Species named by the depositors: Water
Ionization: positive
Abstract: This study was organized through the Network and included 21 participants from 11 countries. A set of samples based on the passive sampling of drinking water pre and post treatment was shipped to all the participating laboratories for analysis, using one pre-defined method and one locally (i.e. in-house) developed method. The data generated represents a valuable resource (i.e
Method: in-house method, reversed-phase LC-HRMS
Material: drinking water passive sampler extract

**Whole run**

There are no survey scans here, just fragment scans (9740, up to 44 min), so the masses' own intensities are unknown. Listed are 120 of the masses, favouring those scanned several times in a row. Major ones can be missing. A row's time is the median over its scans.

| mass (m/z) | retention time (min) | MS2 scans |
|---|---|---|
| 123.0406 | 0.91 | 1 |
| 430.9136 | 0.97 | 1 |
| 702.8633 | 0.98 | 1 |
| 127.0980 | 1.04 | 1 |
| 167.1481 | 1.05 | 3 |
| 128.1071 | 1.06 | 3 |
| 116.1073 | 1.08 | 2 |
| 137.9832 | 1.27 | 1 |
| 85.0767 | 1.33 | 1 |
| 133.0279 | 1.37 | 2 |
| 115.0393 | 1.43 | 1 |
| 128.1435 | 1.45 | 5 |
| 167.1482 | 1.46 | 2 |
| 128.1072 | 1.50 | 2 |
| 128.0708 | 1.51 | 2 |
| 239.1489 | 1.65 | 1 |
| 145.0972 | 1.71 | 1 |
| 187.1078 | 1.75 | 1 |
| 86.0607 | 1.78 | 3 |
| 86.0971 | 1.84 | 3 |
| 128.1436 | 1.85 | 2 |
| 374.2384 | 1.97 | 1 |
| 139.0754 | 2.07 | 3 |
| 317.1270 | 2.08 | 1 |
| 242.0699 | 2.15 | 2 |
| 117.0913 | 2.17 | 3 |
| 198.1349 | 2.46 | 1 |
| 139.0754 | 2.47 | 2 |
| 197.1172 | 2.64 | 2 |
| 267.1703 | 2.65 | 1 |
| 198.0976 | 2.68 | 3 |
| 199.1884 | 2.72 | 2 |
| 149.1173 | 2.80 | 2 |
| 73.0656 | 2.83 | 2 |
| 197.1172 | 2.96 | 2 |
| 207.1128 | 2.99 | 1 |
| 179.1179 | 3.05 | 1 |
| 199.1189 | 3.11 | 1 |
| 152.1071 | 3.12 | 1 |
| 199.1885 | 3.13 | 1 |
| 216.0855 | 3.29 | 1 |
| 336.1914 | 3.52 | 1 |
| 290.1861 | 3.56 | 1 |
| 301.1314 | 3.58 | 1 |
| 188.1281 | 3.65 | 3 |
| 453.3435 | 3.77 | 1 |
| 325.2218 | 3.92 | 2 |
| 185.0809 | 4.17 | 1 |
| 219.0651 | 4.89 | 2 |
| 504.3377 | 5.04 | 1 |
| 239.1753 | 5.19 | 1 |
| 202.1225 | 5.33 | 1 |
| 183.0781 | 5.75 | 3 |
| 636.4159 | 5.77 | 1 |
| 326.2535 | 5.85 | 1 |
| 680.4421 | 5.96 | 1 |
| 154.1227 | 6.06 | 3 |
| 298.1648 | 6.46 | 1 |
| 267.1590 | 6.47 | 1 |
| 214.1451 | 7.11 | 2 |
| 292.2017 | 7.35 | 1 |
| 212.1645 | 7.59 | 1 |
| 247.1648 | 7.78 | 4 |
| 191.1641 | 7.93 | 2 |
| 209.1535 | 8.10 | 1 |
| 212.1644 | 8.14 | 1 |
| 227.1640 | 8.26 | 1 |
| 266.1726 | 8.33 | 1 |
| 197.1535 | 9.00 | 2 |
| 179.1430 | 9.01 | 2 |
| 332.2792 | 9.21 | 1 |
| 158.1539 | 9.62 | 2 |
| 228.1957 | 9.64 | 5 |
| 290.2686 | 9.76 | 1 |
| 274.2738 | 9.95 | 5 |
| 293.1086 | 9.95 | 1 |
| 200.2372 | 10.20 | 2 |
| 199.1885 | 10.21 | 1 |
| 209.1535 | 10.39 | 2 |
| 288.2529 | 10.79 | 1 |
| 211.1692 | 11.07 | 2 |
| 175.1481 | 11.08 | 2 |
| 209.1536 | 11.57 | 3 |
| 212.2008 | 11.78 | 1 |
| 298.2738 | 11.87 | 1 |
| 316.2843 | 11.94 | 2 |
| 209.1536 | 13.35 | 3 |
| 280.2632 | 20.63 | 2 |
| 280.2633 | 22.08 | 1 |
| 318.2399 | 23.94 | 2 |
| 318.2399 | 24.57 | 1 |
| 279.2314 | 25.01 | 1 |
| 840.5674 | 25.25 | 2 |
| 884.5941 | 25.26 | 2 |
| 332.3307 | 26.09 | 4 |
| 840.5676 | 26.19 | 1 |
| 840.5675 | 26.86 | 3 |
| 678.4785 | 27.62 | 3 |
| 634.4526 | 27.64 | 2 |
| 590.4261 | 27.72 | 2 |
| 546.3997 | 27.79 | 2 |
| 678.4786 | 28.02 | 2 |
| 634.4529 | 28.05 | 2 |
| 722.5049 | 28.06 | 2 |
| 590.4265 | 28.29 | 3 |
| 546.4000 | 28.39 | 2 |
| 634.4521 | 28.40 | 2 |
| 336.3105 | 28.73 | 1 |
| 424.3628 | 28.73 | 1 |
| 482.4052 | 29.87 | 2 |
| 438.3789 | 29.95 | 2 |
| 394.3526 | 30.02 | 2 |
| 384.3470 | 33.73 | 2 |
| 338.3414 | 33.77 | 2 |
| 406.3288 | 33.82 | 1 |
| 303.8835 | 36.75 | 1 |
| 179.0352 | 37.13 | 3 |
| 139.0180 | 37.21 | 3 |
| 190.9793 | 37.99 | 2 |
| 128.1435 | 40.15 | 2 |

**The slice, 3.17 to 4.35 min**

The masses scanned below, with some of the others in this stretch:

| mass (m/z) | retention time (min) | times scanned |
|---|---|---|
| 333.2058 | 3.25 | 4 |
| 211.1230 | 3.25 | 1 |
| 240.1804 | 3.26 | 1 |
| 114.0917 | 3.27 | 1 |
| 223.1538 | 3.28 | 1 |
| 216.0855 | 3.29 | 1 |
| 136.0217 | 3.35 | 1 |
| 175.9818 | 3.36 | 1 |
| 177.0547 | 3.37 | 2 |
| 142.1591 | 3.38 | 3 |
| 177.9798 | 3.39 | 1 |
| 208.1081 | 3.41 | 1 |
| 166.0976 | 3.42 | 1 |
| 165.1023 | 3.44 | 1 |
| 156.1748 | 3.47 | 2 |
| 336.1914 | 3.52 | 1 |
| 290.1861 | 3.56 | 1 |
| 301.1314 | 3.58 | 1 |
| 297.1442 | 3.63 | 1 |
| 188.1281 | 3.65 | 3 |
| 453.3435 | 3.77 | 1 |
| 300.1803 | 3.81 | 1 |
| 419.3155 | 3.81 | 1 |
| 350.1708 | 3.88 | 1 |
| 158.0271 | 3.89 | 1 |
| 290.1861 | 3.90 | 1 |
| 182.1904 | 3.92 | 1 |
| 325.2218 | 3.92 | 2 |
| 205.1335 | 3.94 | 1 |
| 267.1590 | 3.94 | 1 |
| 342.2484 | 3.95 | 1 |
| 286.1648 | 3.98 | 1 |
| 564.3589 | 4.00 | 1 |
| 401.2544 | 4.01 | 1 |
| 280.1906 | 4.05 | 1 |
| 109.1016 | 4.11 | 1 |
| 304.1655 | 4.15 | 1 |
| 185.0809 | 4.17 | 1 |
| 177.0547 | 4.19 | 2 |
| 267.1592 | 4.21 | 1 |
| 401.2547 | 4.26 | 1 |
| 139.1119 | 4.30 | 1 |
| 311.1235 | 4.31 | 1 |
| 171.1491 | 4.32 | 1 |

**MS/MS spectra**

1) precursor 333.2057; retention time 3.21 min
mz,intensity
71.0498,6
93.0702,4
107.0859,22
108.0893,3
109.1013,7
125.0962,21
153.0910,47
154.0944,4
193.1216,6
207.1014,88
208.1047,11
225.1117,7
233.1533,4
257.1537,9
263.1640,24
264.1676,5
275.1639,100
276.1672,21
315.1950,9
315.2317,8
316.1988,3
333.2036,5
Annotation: Tentatively Cannabichromanon, CCCCCc1cc(O)c2c(c1)OC(C)(C)C(CCC(C)=O)C2=O or a related isomer (C20H28O4, [M+H]+).
Possible structures for C20H28O4 [M+H]+ (probability): Cannabichromanon, CCCCCc1cc(O)c2c(c1)OC(C)(C)C(CCC(C)=O)C2=O 0.47 | not listed 0.53
Annotated peaks: 71.0498: C4H7O+ | 107.0859: C8H11+ | 109.1013: C8H13+ | 125.0962: C8H13O+ | 153.0910: C9H13O2+ | 193.1216: C12H17O2+ | 207.1014: C12H15O3+ | 225.1117: C12H17O4+ | 257.1537: C17H21O2+ loss of C3H8O2 | 263.1640: C16H23O3+ loss of C4H6O | 275.1639: C17H23O3+ loss of C3H6O | 315.1950: C20H27O3+ loss of H2O | 333.2036: C20H29O4+ (precursor)

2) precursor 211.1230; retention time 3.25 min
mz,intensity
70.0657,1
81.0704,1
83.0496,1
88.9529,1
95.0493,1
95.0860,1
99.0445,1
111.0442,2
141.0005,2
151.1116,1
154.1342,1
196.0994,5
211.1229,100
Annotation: Fragments with one fitting formula: 95.0860 C7H11+.

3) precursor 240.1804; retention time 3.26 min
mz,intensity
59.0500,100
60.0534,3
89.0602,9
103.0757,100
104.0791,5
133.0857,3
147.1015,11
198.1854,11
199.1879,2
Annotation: The ion is C10H26NO5+. Another ion of the same compound would help confirm this.
Annotated peaks: 59.0500: C3H7O+ | 89.0602: C4H9O2+ | 103.0757: C5H11O2+ | 147.1015: C7H15O3+

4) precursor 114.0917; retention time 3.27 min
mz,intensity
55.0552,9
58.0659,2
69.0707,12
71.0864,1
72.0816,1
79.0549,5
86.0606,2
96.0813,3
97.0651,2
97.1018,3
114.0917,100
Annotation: [M+H]+ of C6H11NO; best candidate, uncertain: Caprolactam, OC1=NCCCCC1. This scan alone may not settle the call.
Possible structures for C6H11NO [M+H]+ (probability): Caprolactam, OC1=NCCCCC1 0.65 | not listed 0.35
Annotated peaks: 55.0552: C4H7+ loss of C2H5NO | 58.0659: C3H8N+ loss of C3H4O | 69.0707: C5H9+ loss of CH3NO | 71.0864: C5H11+ loss of HNCO | 72.0816: C4H10N+ loss of C2H2O | 79.0549: C6H7+ loss of H2O + NH3 | 86.0606: C4H8NO+ loss of C2H4 | 96.0813: C6H10N+ loss of H2O | 97.0651: C6H9O+ loss of NH3 | 114.0917: C6H12NO+ (precursor)

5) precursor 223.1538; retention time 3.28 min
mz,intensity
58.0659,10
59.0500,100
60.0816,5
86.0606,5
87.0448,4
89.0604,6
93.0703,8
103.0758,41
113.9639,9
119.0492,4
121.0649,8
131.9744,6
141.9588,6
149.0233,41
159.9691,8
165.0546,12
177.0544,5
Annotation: Tentatively Tetraglyme, COCCOCCOCCOCCOC or a related isomer (C10H22O5, [M+H]+). Class: Organooxygen compounds.
Possible structures for C10H22O5 [M+H]+ (probability): Tetraglyme, COCCOCCOCCOCCOC 0.49 | not listed 0.51
Annotated peaks: 59.0500: C3H7O+ | 87.0448: C4H7O2+ | 89.0604: C4H9O2+ | 93.0703: C7H9+ | 103.0758: C5H11O2+ | 121.0649: C8H9O+

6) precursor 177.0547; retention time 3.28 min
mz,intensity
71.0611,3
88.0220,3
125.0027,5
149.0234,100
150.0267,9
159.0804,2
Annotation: The ion is C10H9O3+. This scan alone may not settle the call.
Possible structures for C10H10O4 [M+H-H2O]+ (probability): Monoethyl phthalate, CCOC(=O)c1ccccc1C(=O)O 0.32 | not listed 0.68
Annotated peaks: 149.0234: C8H5O3+ loss of C2H4

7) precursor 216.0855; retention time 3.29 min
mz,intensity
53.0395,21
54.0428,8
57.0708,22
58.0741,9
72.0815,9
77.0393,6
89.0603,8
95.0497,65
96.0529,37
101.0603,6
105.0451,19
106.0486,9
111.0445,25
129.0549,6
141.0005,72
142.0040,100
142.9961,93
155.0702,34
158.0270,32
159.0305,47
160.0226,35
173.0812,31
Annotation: Neutral losses: C4H8 to 160.0226. Fragments with one fitting formula: 173.0812 C8H13O4+, 155.0702 C8H11O3+, 129.0549 C6H9O3+, 111.0445 C6H7O2+, 105.0451 C6H5N2+.

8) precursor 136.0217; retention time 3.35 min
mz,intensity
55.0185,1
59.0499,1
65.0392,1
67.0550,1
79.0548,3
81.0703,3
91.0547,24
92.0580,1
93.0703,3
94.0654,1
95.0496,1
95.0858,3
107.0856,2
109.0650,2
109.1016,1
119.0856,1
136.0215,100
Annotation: Tentative composition C7H6NS+.

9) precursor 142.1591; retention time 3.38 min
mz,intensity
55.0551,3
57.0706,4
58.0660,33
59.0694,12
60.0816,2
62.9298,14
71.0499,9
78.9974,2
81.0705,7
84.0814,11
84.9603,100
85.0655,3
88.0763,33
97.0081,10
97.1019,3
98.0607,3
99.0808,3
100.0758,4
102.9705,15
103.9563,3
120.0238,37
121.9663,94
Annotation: The ion is C9H20N+. This scan alone may not settle the call. Some main peaks are unassigned, so the spectrum may be mixed.

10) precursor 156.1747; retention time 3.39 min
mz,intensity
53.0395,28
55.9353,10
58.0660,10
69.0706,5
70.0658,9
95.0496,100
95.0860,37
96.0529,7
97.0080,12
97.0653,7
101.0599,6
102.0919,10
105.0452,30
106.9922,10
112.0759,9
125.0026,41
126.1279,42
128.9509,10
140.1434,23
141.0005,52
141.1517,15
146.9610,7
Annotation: Tentative composition C10H22N+. Some main peaks are unassigned, so the spectrum may be mixed.

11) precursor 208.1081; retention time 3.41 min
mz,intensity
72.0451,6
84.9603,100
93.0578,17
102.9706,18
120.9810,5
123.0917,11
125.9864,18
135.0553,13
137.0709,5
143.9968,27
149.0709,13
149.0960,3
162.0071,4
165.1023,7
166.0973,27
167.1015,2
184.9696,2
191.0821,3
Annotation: Tentative composition C10H14N3O2+. This spectrum alone may not be enough to confirm it. Some main peaks are unassigned, so the spectrum may be mixed.

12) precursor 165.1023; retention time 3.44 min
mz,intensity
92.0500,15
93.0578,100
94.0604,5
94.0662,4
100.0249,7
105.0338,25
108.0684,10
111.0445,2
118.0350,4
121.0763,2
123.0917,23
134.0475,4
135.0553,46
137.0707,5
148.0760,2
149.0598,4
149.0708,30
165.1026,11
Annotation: Ion C9H13N2O+, likely [M+H]+ of C9H12N2O; structure open.
Annotated peaks: 92.0500: C6H6N+ loss of C3H7NO | 93.0578: C6H7N+• | 105.0338: C7H5O+ loss of C2H8N2 | 123.0917: C7H11N2+ loss of C2H2O | 135.0553: C7H7N2O+ loss of C2H6 | 137.0707: C7H9N2O+ loss of C2H4 | 149.0708: C8H9N2O+ loss of CH4 | 165.1026: C9H13N2O+ (precursor)

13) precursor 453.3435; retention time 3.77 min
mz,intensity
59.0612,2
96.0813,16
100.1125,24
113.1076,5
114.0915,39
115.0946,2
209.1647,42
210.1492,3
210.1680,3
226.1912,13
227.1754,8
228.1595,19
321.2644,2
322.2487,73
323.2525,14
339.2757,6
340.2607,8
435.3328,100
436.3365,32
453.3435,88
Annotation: The ion is C24H45N4O4+.
Annotated peaks: 96.0813: C6H10N+ | 100.1125: C6H14N+ | 113.1076: C6H13N2+ | 114.0915: C6H12NO+ | 209.1647: C12H21N2O+ | 226.1912: C12H24N3O+ | 227.1754: C12H23N2O2+ | 228.1595: C12H22NO3+ | 322.2487: C18H32N3O2+ | 339.2757: C18H35N4O2+ | 435.3328: C24H43N4O3+ loss of H2O | 453.3435: C24H45N4O4+ (precursor)

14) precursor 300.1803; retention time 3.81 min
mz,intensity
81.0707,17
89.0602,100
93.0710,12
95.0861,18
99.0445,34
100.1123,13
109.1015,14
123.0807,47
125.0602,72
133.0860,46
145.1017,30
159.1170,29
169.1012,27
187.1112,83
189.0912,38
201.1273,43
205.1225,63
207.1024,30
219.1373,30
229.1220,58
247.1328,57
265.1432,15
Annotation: Ion C15H26NO5+, likely [M+NH4]+ of C15H22O5; structure open.
Annotated peaks: 81.0707: C6H9+ | 89.0602: C4H9O2+ | 95.0861: C7H11+ | 99.0445: C5H7O2+ | 109.1015: C8H13+ | 123.0807: C8H11O+ | 125.0602: C7H9O2+ | 133.0860: C6H13O3+ | 145.1017: C11H13+ | 159.1170: C12H15+ | 169.1012: C13H13+ | 187.1112: C13H15O+ | 189.0912: C12H13O2+ | 201.1273: C14H17O+ | 205.1225: C13H17O2+ | 207.1024: C12H15O3+ | 219.1373: C14H19O2+ | 229.1220: C15H17O2+ | 247.1328: C15H19O3+ loss of 2 H2O + NH3 | 265.1432: C15H21O4+ loss of H2O + NH3

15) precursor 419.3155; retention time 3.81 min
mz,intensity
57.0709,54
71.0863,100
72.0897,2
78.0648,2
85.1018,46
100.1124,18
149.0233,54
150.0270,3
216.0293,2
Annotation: Ion C26H43O4+, likely [M+H]+ of C26H42O4; structure open.
Annotated peaks: 57.0709: C4H9+ | 71.0863: C5H11+ | 85.1018: C6H13+ | 149.0233: C8H5O3+

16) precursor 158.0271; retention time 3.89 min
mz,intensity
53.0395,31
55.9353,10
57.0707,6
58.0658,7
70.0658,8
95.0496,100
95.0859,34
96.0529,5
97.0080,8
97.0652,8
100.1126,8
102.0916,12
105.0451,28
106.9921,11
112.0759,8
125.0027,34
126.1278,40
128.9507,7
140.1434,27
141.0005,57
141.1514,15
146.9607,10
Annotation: The ion is C6H8NO2S+.

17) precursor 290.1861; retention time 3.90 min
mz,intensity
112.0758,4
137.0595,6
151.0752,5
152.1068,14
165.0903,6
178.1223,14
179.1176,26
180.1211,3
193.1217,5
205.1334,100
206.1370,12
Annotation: Tentative composition C16H24N3O2+.
Annotated peaks: 137.0595: C8H9O2+ | 151.0752: C9H11O2+ | 152.1068: C9H14NO+ | 165.0903: C10H13O2+ | 178.1223: C11H16NO+ | 179.1176: C10H15N2O+ | 193.1217: C12H17O2+ loss of C4H7N3 | 205.1334: C12H17N2O+ loss of C4H7NO

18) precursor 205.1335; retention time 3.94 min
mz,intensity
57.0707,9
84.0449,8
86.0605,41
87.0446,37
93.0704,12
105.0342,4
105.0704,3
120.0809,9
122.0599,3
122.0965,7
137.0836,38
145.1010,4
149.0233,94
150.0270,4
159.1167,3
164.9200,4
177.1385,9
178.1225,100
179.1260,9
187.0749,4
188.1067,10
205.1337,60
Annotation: Tentative composition C12H17N2O+.
Annotated peaks: 57.0707: C4H9+ | 84.0449: C4H6NO+ | 86.0605: C4H8NO+ | 93.0704: C7H9+ | 120.0809: C8H10N+ loss of C4H7NO | 122.0965: C8H12N+ loss of C4H5NO | 137.0836: C8H11NO+• | 177.1385: C11H17N2+ loss of CO | 178.1225: C11H16NO+ loss of HCN | 188.1067: C12H14NO+ loss of NH3 | 205.1337: C12H17N2O+ (precursor)

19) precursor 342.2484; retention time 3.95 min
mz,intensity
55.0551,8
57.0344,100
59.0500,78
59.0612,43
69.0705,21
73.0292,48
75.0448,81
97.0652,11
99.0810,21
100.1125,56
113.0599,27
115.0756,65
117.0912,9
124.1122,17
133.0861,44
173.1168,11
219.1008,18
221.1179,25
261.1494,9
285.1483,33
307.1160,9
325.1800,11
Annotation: The ion is C15H36NO7+.
Annotated peaks: 55.0551: C4H7+ | 57.0344: C3H5O+ | 59.0500: C3H7O+ | 69.0705: C5H9+ | 73.0292: C3H5O2+ | 75.0448: C3H7O2+ | 97.0652: C6H9O+ | 99.0810: C6H11O+ | 113.0599: C6H9O2+ | 115.0756: C6H11O2+ | 117.0912: C6H13O2+ | 133.0861: C6H13O3+ | 173.1168: C9H17O3+

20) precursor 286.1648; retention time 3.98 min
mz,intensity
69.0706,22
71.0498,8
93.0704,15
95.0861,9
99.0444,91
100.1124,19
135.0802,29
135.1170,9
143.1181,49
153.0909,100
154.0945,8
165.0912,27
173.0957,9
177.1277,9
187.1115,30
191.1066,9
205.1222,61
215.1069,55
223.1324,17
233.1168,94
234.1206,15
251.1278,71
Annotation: Ion C14H24NO5+, likely [M+NH4]+ of C14H20O5; structure open.
Annotated peaks: 69.0706: C5H9+ | 71.0498: C4H7O+ | 93.0704: C7H9+ | 95.0861: C7H11+ | 99.0444: C5H7O2+ | 135.0802: C9H11O+ | 135.1170: C10H15+ | 153.0909: C9H13O2+ | 165.0912: C10H13O2+ | 173.0957: C12H13O+ | 177.1277: C12H17O+ | 187.1115: C13H15O+ | 191.1066: C12H15O2+ | 205.1222: C13H17O2+ | 215.1069: C14H15O2+ | 223.1324: C13H19O3+ loss of CH5NO2 | 233.1168: C14H17O3+ loss of 2 H2O + NH3 | 251.1278: C14H19O4+ loss of H2O + NH3

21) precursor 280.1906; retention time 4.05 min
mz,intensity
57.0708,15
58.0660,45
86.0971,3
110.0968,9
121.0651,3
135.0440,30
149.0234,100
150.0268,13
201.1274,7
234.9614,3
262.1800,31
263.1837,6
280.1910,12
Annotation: The ion is C16H26NO3+.
Possible structures for C16H25NO3 [M+H]+ (probability): Tramadol N-Oxide, COc1cccc(C2(O)CCCCC2C[N+](C)(C)[O-])c1 0.16 | not listed 0.84
Annotated peaks: 57.0708: C4H9+ | 58.0660: C3H8N+ | 110.0968: C7H12N+ | 135.0440: C8H7O2+ | 149.0234: C8H5O3+ | 201.1274: C14H17O+ | 262.1800: C16H24NO2+ loss of H2O | 280.1910: C16H26NO3+ (precursor)

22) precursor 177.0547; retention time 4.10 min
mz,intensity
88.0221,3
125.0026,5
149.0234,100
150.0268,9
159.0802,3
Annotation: Tentative composition C10H9O3+. Possibly formed in the source.
Annotated peaks: 149.0234: C8H5O3+ loss of C2H4

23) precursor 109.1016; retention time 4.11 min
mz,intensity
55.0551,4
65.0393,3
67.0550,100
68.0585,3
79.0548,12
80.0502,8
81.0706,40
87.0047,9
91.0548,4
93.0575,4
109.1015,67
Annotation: The ion is C8H13+.
Annotated peaks: 67.0550: C5H7+ loss of C3H6 | 79.0548: C6H7+ loss of C2H6 | 81.0706: C6H9+ loss of C2H4 | 109.1015: C8H13+ (precursor)

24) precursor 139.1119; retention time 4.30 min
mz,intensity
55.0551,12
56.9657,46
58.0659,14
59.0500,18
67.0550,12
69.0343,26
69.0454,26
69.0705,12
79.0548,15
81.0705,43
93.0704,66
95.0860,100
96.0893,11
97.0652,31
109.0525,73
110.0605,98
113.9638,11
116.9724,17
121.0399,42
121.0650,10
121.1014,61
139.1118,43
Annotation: Ion C9H15O+, likely [M+H]+ of C9H14O; structure open.
Annotated peaks: 55.0551: C4H7+ loss of C5H8O | 59.0500: C3H7O+ loss of C6H8 | 67.0550: C5H7+ loss of C4H8O | 69.0343: C4H5O+ loss of C5H10 | 69.0705: C5H9+ loss of C4H6O | 79.0548: C6H7+ loss of C3H8O | 81.0705: C6H9+ loss of C3H6O | 93.0704: C7H9+ loss of C2H6O | 95.0860: C7H11+ loss of C2H4O | 97.0652: C6H9O+ loss of C3H6 | 121.1014: C9H13+ loss of H2O | 139.1118: C9H15O+ (precursor)

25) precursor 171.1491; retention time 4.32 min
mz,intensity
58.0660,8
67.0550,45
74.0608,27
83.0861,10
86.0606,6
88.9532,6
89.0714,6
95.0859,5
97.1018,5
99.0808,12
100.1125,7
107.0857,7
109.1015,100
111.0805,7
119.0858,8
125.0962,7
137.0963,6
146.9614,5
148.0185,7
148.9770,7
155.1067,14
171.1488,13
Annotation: Ion C9H19N2O+, likely [M+H]+ of C9H18N2O; structure open.
Annotated peaks: 58.0660: C3H8N+ | 67.0550: C5H7+ | 74.0608: C3H8NO+ loss of C6H11N | 83.0861: C6H11+ loss of C3H8N2O | 86.0606: C4H8NO+ loss of C5H11N | 89.0714: C3H9N2O+ loss of C6H10 | 95.0859: C7H11+ loss of C2H8N2O | 97.1018: C7H13+ loss of C2H6N2O | 99.0808: C6H11O+ loss of C3H8N2 | 100.1125: C6H14N+ loss of C3H5NO | 107.0857: C8H11+ | 109.1015: C8H13+ loss of CH6N2O | 111.0805: C7H11O+ loss of C2H8N2 | 125.0962: C8H13O+ loss of CH6N2 | 171.1488: C9H19N2O+ (precursor)

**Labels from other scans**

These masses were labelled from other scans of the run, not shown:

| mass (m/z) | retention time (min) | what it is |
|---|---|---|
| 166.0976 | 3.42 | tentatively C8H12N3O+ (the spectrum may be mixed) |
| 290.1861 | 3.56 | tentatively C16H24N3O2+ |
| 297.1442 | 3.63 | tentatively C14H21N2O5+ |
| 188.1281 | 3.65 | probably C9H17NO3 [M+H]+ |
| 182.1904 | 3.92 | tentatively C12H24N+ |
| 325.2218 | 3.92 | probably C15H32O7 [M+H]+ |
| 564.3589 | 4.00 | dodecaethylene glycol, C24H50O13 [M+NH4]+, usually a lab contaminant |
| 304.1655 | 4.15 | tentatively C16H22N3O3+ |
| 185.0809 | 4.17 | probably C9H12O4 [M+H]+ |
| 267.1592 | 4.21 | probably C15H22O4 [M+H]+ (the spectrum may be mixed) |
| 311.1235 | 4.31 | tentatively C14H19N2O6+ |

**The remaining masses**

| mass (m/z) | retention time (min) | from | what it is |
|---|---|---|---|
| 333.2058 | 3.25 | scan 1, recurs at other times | tentatively Cannabichromanon or an isomer, C20H28O4 [M+H]+ (perhaps background, or a peak's tail) |
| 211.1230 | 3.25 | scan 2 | unlabelled |
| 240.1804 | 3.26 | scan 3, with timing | probably [M+NH4]+ of the molecule that gives 223.1538 (tentatively Tetraglyme or an isomer), usually a lab contaminant |
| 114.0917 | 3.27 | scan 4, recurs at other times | tentatively Caprolactam, C6H11NO [M+H]+, usually a lab contaminant (perhaps background, or a peak's tail) |
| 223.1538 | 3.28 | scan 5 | tentatively Tetraglyme or an isomer, C10H22O5 [M+H]+, usually a lab contaminant |
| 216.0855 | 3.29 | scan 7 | unlabelled |
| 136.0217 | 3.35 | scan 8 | tentatively C7H6NS+ |
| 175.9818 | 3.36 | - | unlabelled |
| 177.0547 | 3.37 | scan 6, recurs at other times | probably C10H9O3+ (perhaps background, or a peak's tail) |
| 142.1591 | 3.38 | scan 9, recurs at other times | probably C9H20N+ (the spectrum may be mixed) (perhaps background, or a peak's tail) |
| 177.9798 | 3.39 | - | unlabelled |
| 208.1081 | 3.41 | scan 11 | tentatively C10H14N3O2+ (the spectrum may be mixed) |
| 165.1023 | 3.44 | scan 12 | probably C9H12N2O [M+H]+ |
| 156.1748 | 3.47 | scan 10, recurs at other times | tentatively C10H22N+ (the spectrum may be mixed) (perhaps background, or a peak's tail) |
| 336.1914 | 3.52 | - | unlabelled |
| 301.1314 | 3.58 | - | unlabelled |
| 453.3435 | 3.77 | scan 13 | C24H45N4O4+ |
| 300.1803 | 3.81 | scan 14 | probably C15H22O5 [M+NH4]+ |
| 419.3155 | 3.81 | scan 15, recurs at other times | probably C26H42O4 [M+H]+ (perhaps background, or a peak's tail) |
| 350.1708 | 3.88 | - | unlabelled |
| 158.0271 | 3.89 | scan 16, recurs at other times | probably C6H8NO2S+ (perhaps background, or a peak's tail) |
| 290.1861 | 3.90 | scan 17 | tentatively C16H24N3O2+ |
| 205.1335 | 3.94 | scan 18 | tentatively C12H17N2O+ |
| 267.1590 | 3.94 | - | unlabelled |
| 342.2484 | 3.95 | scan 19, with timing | probably [M+NH4]+ of the molecule that gives 325.2218 (C15H32O7) |
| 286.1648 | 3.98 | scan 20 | probably C14H20O5 [M+NH4]+ |
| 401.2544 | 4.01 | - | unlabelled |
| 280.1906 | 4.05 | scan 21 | C16H26NO3+ |
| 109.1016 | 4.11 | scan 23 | C8H13+ |
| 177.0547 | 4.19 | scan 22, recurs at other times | tentatively C10H9O3+ (perhaps background, or a peak's tail) |
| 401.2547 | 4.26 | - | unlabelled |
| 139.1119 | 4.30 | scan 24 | probably C9H14O [M+H]+ |
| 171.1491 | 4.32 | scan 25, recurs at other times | probably C9H18N2O [M+H]+ (perhaps background, or a peak's tail) |

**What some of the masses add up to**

- At 3.28 min, 2 masses probably come from one molecule, tentatively Tetraglyme or an isomer (C10H22O5), usually a lab contaminant: 223.1538 [M+H]+ and 240.1804 [M+NH4]+.
- At 3.92 min, 2 masses probably come from one molecule, C15H32O7: 325.2218 [M+H]+ and 342.2484 [M+NH4]+.